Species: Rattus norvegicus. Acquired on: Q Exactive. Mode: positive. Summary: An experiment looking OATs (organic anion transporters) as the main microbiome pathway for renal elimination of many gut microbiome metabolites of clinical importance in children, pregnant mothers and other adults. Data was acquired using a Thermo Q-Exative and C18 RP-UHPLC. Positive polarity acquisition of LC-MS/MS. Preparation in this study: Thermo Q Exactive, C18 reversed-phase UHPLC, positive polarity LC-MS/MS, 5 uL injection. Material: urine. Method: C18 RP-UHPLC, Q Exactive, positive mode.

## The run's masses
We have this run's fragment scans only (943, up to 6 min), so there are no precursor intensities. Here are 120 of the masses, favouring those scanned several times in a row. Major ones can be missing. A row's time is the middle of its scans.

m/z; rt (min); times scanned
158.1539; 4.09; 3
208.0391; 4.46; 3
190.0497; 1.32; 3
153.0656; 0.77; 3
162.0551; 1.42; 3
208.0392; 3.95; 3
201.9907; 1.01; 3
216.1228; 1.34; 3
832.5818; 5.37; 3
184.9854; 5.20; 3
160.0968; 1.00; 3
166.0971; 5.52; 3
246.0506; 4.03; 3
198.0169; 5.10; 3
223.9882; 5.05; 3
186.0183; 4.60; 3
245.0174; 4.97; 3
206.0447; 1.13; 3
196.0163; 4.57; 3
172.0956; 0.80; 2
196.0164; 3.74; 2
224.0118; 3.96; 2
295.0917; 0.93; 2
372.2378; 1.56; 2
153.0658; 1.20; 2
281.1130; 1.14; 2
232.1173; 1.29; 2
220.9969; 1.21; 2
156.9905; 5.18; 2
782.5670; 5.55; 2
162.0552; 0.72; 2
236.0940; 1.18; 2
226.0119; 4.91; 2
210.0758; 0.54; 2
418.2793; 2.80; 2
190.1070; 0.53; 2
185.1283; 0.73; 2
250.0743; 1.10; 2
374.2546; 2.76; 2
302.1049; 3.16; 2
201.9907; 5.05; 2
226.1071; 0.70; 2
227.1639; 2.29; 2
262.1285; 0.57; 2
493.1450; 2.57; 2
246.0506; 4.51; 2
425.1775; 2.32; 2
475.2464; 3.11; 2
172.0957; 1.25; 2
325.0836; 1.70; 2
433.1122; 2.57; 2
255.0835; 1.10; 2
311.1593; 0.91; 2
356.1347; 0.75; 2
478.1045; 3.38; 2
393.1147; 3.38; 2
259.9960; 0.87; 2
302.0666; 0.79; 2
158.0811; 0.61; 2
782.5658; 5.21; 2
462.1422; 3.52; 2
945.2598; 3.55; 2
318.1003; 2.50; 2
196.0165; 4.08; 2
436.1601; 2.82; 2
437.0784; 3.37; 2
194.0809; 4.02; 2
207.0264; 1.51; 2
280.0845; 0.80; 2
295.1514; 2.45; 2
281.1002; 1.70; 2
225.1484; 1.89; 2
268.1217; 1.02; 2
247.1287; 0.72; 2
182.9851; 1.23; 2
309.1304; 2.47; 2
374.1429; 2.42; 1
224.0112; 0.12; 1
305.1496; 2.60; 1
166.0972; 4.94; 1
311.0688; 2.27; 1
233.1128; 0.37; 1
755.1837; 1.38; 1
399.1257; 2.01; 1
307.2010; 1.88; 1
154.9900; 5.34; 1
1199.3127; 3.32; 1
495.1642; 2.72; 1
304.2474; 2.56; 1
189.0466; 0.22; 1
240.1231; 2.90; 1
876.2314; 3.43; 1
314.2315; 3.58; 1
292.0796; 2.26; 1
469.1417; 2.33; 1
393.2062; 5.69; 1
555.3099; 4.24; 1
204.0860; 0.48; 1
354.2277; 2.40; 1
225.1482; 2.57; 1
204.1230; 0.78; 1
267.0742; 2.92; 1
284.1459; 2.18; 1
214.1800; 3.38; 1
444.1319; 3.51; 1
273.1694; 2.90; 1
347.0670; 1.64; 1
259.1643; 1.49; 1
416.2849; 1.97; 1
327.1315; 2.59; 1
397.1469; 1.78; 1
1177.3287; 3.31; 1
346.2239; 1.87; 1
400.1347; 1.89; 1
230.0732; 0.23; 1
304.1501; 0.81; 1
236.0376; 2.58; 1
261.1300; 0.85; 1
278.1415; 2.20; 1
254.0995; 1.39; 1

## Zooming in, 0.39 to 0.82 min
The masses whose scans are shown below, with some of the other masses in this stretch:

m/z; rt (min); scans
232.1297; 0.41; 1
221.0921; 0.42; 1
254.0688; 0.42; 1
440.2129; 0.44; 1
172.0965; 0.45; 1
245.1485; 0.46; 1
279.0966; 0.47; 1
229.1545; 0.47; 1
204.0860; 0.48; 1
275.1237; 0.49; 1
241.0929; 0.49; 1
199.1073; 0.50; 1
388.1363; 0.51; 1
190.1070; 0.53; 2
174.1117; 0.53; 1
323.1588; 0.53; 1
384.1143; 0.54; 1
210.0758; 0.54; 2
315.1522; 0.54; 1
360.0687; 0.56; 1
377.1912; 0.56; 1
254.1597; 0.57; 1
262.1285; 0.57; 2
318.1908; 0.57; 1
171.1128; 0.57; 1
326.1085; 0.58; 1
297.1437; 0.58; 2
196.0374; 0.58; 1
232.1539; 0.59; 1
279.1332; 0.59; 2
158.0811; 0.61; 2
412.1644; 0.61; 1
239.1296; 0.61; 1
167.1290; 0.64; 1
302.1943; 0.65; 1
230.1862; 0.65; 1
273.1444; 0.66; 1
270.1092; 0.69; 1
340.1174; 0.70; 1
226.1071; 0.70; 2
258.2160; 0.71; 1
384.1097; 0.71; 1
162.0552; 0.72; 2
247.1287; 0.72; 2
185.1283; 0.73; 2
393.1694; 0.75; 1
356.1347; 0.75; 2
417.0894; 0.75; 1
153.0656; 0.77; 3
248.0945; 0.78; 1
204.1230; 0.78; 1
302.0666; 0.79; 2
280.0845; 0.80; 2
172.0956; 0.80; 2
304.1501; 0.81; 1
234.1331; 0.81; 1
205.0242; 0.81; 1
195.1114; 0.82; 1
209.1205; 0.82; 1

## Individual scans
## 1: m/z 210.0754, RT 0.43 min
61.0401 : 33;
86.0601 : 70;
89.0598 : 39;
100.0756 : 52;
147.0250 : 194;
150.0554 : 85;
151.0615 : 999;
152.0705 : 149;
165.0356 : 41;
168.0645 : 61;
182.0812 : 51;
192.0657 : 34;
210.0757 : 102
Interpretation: Tentative composition C10H12NO4+. This scan alone may not settle the call.

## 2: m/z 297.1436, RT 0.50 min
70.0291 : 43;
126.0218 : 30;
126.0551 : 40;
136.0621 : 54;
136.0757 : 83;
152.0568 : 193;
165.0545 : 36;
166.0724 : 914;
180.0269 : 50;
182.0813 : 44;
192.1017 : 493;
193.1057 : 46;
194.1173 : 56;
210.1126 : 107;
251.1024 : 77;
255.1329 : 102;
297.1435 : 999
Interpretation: Tentative composition C14H21N2O5+. This scan alone may not settle the call.

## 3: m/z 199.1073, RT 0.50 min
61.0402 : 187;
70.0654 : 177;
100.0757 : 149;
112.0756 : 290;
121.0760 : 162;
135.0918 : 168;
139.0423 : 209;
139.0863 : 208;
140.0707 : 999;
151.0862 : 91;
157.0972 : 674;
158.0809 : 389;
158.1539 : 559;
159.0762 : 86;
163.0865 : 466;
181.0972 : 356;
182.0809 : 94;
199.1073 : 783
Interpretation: Composition C9H15N2O3+; not identified further.
Assigned peaks:
- 199.1073: C9H15N2O3+ precursor
- 182.0809: C9H12NO3+
- 181.0972: C9H13N2O2+
- 163.0865: C9H11N2O+
- 159.0762: C6H11N2O3+
- 158.0809: C7H12NO3+
- 157.0972: C7H13N2O2+
- 151.0862: C8H11N2O+
- 140.0707: C7H10NO2+
- 139.0863: C7H11N2O+
- 135.0918: C8H11N2+
- 121.0760: C7H9N2+
- 112.0756: C6H10NO+
- 100.0757: C5H10NO+
- 70.0654: C4H8N+

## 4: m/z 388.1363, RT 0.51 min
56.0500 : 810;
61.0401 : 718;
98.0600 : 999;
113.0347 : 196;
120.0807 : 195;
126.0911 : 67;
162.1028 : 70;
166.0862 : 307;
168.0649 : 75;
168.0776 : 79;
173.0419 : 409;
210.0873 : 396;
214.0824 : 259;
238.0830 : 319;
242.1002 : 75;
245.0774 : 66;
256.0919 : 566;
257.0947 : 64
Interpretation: By mass alone: 126.0911 C7H12NO+, 120.0807 C8H10N+, 113.0347 C4H5N2O2+, 98.0600 C5H8NO+, 56.0500 C3H6N+. Commonly read as 120.0807 (phenylalanine immonium), though other structures fit. Candidate ion formulas, none certain: C16H18N7O5+ 0.25. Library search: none.

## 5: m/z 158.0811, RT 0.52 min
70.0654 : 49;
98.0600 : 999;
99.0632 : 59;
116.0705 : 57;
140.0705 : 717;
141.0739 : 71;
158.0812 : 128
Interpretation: Composition C7H12NO3+; not identified further. This scan alone may not settle the call.
Assigned peaks:
- 158.0812: C7H12NO3+ precursor
- 140.0705: C7H10NO2+
- 116.0705: C5H10NO2+
- 98.0600: C5H8NO+
- 70.0654: C4H8N+

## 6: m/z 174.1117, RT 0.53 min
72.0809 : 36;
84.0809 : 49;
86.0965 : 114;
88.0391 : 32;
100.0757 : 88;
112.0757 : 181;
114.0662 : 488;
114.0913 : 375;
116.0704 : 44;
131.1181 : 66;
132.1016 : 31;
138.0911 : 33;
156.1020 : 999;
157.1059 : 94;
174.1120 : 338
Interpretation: Mass differences fit H2O to 156.1020, C2H4O2 to 114.0913. By mass alone: 156.1020 C8H14NO2+, 114.0913 C6H12NO+, 114.0662 C4H8N3O+, 112.0757 C6H10NO+, 100.0757 C5H10NO+, 86.0965 C5H12N+. No confident formula. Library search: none.

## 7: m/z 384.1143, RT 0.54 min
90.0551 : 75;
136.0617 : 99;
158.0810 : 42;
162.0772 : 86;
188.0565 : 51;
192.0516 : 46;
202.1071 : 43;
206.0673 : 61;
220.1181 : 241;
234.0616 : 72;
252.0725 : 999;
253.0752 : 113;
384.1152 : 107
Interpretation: Putatively S-N6-succinyladenosine (C14H17N5O8, [M+H]+): O=C(O)CC(Nc1ncnc2c1ncn2C1OC(CO)C(O)C1O)C(=O)O Stereochemistry is not determined.
Assigned peaks:
- 384.1152: C14H18N5O8+ precursor
- 252.0725: C9H10N5O4+ from *n1cnc2c(NC(CC(=O)O)C(=O)O)ncnc21
- 206.0673: C8H8N5O2+
- 192.0516: C7H6N5O2+
- 188.0565: C8H6N5O+
- 162.0772: C7H8N5+
- 136.0617: C5H6N5+ protonated adenine

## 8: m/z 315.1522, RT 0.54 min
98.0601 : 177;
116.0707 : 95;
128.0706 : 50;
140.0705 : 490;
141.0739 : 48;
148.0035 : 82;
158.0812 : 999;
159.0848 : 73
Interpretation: The ion at 158.0812 would be the monomer if this is a proton-bound dimer. By mass alone: 158.0812 C7H12NO3+, 116.0707 C5H10NO2+, 98.0601 C5H8NO+. No confident formula. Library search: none.

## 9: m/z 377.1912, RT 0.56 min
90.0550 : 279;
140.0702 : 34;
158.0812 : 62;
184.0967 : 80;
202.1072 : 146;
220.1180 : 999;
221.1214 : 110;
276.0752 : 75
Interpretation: C16H29N2O8+; most likely C16H28N2O8 as [M+H]+. No structure assigned.
Assigned peaks:
- 220.1180: C9H18NO5+
- 202.1072: C9H16NO4+
- 184.0967: C9H14NO3+
- 158.0812: C7H12NO3+
- 90.0550: C3H8NO2+

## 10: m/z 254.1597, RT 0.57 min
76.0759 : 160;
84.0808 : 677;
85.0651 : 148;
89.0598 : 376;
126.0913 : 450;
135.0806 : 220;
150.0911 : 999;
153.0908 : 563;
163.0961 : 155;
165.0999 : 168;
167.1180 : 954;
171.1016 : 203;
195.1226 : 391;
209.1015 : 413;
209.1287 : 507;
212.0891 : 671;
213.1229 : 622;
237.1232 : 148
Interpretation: Tentative composition C10H24NO6+. The call may need more than this one scan.
Assigned peaks:
- 209.1015: C8H17O6+
- 195.1226: C8H19O5+
- 171.1016: C9H15O3+
- 163.0961: C7H15O4+
- 153.0908: C9H13O2+
- 150.0911: C9H12NO+
- 135.0806: C9H11O+
- 89.0598: C4H9O2+
- 85.0651: C5H9O+

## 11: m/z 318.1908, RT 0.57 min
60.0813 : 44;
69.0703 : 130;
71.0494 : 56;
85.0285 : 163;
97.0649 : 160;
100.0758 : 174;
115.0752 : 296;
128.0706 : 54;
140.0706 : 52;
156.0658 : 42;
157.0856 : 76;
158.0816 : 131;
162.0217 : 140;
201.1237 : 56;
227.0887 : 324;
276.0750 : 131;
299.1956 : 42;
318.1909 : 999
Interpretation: Level 3: CAR 8:1;O2 | C15H27NO6 | [M+H]+.
Assigned peaks:
- 318.1909: C15H28NO6+ precursor
- 158.0816: C7H12NO3+
- 157.0856: C8H13O3+
- 156.0658: C7H10NO3+
- 140.0706: C7H10NO2+
- 128.0706: C6H10NO2+
- 115.0752: C6H11O2+
- 100.0758: C5H10NO+
- 97.0649: C6H9O+
- 85.0285: C4H5O2+
- 71.0494: C4H7O+
- 69.0703: C5H9+
- 60.0813: C3H10N+

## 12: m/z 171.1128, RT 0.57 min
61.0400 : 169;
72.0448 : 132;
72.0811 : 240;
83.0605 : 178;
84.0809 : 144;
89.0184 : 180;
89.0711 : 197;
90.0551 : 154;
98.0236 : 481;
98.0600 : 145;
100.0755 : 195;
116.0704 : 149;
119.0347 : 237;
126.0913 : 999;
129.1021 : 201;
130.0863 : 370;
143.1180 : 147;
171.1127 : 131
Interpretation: Composition C8H15N2O2+; not identified further.
Assigned peaks:
- 171.1127: C8H15N2O2+ precursor
- 143.1180: C7H15N2O+
- 130.0863: C6H12NO2+
- 129.1021: C6H13N2O+
- 126.0913: C7H12NO+
- 116.0704: C5H10NO2+
- 100.0755: C5H10NO+
- 98.0600: C5H8NO+
- 98.0236: C4H4NO2+
- 90.0551: C3H8NO2+
- 89.0711: C3H9N2O+
- 84.0809: C5H10N+
- 83.0605: C4H7N2+
- 72.0811: C4H10N+
- 72.0448: C3H6NO+

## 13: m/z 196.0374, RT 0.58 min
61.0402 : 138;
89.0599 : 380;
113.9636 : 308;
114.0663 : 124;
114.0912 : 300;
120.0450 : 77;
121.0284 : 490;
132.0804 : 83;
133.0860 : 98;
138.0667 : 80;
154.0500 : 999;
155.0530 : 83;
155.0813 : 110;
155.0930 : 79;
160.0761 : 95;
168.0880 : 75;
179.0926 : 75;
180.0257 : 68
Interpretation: By mass alone: 114.0663 C4H8N3O+, 89.0599 C4H9O2+. Commonly read as 89.0599 (polyethylene glycol unit), though other structures fit. No confident formula. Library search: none.

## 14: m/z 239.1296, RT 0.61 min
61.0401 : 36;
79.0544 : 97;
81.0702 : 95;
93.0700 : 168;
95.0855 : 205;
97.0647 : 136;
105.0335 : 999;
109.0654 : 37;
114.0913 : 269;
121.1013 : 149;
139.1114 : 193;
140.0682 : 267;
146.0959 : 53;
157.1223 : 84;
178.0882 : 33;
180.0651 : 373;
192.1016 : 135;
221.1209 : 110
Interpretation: By mass alone: 157.1223 C9H17O2+, 146.0959 C10H12N+, 121.1013 C9H13+, 97.0647 C6H9O+, 95.0855 C7H11+, 93.0700 C7H9+, 81.0702 C6H9+, 79.0544 C6H7+. No confident formula. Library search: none.

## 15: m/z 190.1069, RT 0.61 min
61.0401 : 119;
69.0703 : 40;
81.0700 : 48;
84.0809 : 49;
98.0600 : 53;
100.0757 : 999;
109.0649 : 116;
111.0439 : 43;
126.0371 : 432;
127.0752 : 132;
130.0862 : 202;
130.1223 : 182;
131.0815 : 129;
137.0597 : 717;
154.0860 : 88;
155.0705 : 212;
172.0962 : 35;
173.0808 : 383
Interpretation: Composition C8H16NO4+; not identified further.
Assigned peaks:
- 173.0808: C8H13O4+
- 155.0705: C8H11O3+
- 154.0860: C8H12NO2+
- 137.0597: C8H9O2+
- 130.0862: C6H12NO2+
- 127.0752: C7H11O2+
- 111.0439: C6H7O2+
- 109.0649: C7H9O+
- 100.0757: C5H10NO+
- 98.0600: C5H8NO+
- 84.0809: C5H10N+
- 81.0700: C6H9+

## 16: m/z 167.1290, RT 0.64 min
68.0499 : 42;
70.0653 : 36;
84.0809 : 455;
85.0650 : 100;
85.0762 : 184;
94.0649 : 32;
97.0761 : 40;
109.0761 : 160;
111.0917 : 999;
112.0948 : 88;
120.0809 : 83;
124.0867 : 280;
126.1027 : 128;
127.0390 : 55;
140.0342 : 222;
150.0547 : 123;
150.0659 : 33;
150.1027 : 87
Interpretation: C8H15N4+; most likely C8H14N4 as [M+H]+. No structure assigned.
Assigned peaks:
- 150.1027: C8H12N3+
- 126.1027: C6H12N3+
- 124.0867: C6H10N3+
- 111.0917: C6H11N2+
- 109.0761: C6H9N2+
- 85.0762: C4H9N2+
- 84.0809: C5H10N+
- 68.0499: C4H6N+

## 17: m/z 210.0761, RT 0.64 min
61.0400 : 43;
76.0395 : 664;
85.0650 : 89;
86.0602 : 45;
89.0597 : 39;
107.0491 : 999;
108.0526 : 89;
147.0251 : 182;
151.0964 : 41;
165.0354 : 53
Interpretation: [M+H]+ of C10H11NO4, probably 4-Hydroxyphenylacetylglycine, O=C(O)CNC(=O)Cc1ccc(O)cc1.
Assigned peaks:
- 107.0491: C7H7O+ hydroxybenzyl
- 86.0602: C4H8NO+
- 85.0650: C5H9O+
- 76.0395: C2H6NO2+
Ranked candidates for C10H11NO4 [M+H]+:
- 4-Hydroxyphenylacetylglycine, O=C(O)CNC(=O)Cc1ccc(O)cc1 81%
- something else 19%

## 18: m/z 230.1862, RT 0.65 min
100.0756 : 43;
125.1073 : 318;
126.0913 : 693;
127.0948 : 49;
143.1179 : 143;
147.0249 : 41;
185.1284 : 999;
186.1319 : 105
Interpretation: Composition C11H24N3O2+; not identified further. Likely class: Carboxylic acids and derivatives.
Assigned peaks:
- 185.1284: C9H17N2O2+
- 143.1179: C7H15N2O+
- 126.0913: C7H12NO+
- 125.1073: C7H13N2+
- 100.0756: C5H10NO+

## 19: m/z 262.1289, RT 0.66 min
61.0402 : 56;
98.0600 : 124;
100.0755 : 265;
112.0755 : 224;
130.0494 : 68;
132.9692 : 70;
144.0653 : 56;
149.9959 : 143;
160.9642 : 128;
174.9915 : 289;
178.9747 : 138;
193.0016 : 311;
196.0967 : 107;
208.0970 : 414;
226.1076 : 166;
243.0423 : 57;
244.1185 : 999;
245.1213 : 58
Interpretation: Tentative composition C11H20NO6+.
Assigned peaks:
- 244.1185: C11H18NO5+
- 226.1076: C11H16NO4+
- 208.0970: C11H14NO3+
- 196.0967: C10H14NO3+
- 144.0653: C6H10NO3+
- 130.0494: C5H8NO3+
- 112.0755: C6H10NO+
- 100.0755: C5H10NO+
- 98.0600: C5H8NO+
Ranked candidates for C11H19NO6 [M+H]+:
- CCC=CC(=O)NC(C=O)C(O)C(O)C(O)CO 14%
- something else 86%

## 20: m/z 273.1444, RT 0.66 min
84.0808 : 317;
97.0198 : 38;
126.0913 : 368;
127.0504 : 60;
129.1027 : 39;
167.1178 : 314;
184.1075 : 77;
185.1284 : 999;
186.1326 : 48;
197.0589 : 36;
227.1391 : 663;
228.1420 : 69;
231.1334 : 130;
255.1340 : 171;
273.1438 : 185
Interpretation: C12H21N2O5+; most likely C12H20N2O5 as [M+H]+. No structure assigned. Likely class: Carboxylic acids and derivatives.
Assigned peaks:
- 273.1438: C12H21N2O5+ precursor
- 255.1340: C12H19N2O4+
- 231.1334: C10H19N2O4+
- 227.1391: C11H19N2O3+
- 185.1284: C9H17N2O2+
- 167.1178: C9H15N2O+
- 127.0504: C5H7N2O2+
- 126.0913: C7H12NO+
- 84.0808: C5H10N+
Ranked candidates for C12H20N2O5 [M+H]+:
- 2-acetamido-6-(4-hydroxy-2-oxopyrrolidin-1-yl)hexanoic acid, CC(=O)NC(CCCCN1CC(O)CC1=O)C(=O)O 50%
- something else 50%

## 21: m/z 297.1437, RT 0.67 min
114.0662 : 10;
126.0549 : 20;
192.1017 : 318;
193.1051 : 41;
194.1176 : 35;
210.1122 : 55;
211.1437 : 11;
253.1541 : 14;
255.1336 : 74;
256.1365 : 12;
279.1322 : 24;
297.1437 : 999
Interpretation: C14H21N2O5+; most likely C14H20N2O5 as [M+H]+. No structure assigned.
Assigned peaks:
- 297.1437: C14H21N2O5+ precursor
- 255.1336: C12H19N2O4+
- 253.1541: C13H21N2O3+
- 210.1122: C11H16NO3+
- 194.1176: C11H16NO2+
- 192.1017: C11H14NO2+
- 126.0549: C6H8NO2+
Ranked candidates for C14H20N2O5 [M+H]+:
- CC(=O)NC(CCCCn1cc(O)c(=O)cc1C)C(=O)O (in silico) 10%
- CC(=O)NC(CCCCn1ccc(=O)c(O)c1C)C(=O)O (in silico) 5%
- CC(=O)NC(CCCCNCC(=O)c1ccco1)C(=O)O (in silico) 3%
- something else 82%

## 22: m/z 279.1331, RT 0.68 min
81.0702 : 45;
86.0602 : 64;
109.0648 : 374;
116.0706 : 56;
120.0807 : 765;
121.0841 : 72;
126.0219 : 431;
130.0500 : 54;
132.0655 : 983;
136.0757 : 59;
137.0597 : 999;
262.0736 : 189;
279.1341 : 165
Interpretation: Tentatively NC(Cc1ccccc1)C(=O)N1CC(O)CC1C(=O)O or a related isomer (C14H18N2O4, [M+H]+).
Assigned peaks:
- 279.1341: C14H19N2O4+ precursor
- 137.0597: C8H9O2+
- 136.0757: C8H10NO+
- 132.0655: C5H10NO3+
- 130.0500: C5H8NO3+
- 120.0807: C8H10N+
- 116.0706: C5H10NO2+
- 109.0648: C7H9O+
- 86.0602: C4H8NO+
- 81.0702: C6H9+

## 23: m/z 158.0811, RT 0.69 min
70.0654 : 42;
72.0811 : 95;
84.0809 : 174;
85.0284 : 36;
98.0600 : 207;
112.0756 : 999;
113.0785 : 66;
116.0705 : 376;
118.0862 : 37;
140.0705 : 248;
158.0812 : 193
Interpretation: C7H12NO3+; most likely C7H11NO3 as [M+H]+. No structure assigned.
Assigned peaks:
- 158.0812: C7H12NO3+ precursor
- 140.0705: C7H10NO2+
- 116.0705: C5H10NO2+
- 112.0756: C6H10NO+
- 98.0600: C5H8NO+
- 84.0809: C5H10N+
- 72.0811: C4H10N+
- 70.0654: C4H8N+

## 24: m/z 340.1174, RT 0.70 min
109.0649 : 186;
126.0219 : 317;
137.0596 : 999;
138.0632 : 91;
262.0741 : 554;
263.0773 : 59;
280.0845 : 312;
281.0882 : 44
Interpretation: By mass alone: 109.0649 C7H9O+. Candidate ion formulas, none certain: C11H22N3O7S+ 0.19. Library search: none.

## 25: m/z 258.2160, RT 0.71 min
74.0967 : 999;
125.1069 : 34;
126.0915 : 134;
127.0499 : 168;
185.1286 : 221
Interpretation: By mass alone: 126.0915 C7H12NO+, 74.0967 C4H12N+. No confident formula. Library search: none.

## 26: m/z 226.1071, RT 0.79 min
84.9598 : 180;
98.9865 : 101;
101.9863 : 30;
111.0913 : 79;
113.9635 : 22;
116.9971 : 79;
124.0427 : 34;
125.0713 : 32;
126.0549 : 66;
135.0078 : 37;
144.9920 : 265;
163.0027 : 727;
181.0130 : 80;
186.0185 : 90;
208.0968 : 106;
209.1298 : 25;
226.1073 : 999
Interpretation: Tentative composition C11H16NO4+. This ion alone may not settle the call. Much of the strong signal is not assigned to this ion.

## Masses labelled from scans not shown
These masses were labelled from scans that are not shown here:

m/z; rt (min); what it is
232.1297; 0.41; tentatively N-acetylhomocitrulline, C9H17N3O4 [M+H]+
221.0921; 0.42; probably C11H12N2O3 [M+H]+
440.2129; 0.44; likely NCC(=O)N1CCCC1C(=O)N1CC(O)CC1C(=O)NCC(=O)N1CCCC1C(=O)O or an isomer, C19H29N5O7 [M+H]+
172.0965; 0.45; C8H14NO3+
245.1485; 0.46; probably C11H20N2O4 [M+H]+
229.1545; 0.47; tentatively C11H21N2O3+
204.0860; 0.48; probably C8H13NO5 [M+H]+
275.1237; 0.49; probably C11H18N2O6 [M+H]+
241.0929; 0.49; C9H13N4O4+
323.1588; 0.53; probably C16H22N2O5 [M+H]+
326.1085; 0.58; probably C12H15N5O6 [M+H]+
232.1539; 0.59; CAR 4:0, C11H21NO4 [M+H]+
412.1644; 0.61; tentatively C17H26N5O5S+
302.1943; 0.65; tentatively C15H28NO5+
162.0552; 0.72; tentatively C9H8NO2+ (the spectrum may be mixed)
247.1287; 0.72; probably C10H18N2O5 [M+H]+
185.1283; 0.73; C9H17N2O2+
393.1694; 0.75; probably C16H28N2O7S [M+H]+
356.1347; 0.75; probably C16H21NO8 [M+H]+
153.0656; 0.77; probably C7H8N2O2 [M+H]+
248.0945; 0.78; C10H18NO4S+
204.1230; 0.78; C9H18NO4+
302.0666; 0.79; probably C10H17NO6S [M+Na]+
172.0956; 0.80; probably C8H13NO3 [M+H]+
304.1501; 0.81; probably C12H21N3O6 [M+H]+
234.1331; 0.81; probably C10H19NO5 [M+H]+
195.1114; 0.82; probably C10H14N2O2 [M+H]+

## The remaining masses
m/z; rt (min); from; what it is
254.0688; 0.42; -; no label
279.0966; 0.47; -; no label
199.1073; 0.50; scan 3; C9H15N2O3+
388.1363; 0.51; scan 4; no label
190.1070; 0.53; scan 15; C8H16NO4+
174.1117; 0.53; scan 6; no label
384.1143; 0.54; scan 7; putatively S-N6-succinyladenosine, C14H17N5O8 [M+H]+
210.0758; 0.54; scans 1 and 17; likely 4-Hydroxyphenylacetylglycine, C10H11NO4 [M+H]+
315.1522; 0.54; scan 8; no label
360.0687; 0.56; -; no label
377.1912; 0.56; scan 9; probably C16H28N2O8 [M+H]+
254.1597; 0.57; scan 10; tentatively C10H24NO6+
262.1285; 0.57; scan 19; tentatively C11H20NO6+
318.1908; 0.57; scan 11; CAR 8:1;O2, C15H27NO6 [M+H]+
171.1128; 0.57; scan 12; C8H15N2O2+
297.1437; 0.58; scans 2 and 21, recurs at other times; probably C14H20N2O5 [M+H]+ (perhaps background, or a peak's tail)
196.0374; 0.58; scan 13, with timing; probably [M+K]+ of the molecule that gives 158.0811 (C7H11NO3)
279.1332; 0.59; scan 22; tentatively NC(Cc1ccccc1)C(=O)N1CC(O)CC1C(=O)O or an isomer, C14H18N2O4 [M+H]+
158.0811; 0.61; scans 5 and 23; probably C7H11NO3 [M+H]+
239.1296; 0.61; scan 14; no label
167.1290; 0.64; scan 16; probably C8H14N4 [M+H]+
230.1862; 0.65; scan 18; C11H24N3O2+
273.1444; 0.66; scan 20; probably C12H20N2O5 [M+H]+
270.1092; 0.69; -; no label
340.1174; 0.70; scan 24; no label
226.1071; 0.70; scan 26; tentatively C11H16NO4+ (the spectrum may be mixed)
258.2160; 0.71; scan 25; no label
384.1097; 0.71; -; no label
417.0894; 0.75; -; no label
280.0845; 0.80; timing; probably [M+H]+ of the molecule that gives 302.0666 (C10H17NO6S)
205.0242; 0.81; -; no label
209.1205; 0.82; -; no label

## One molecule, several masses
- At 0.61 min, 2 masses probably come from one molecule, C7H11NO3: 158.0811 [M+H]+ and 196.0374 [M+K]+.
- At 0.79 min, 2 masses probably come from one molecule, C10H17NO6S: 302.0666 [M+Na]+ and 280.0845 [M+H]+.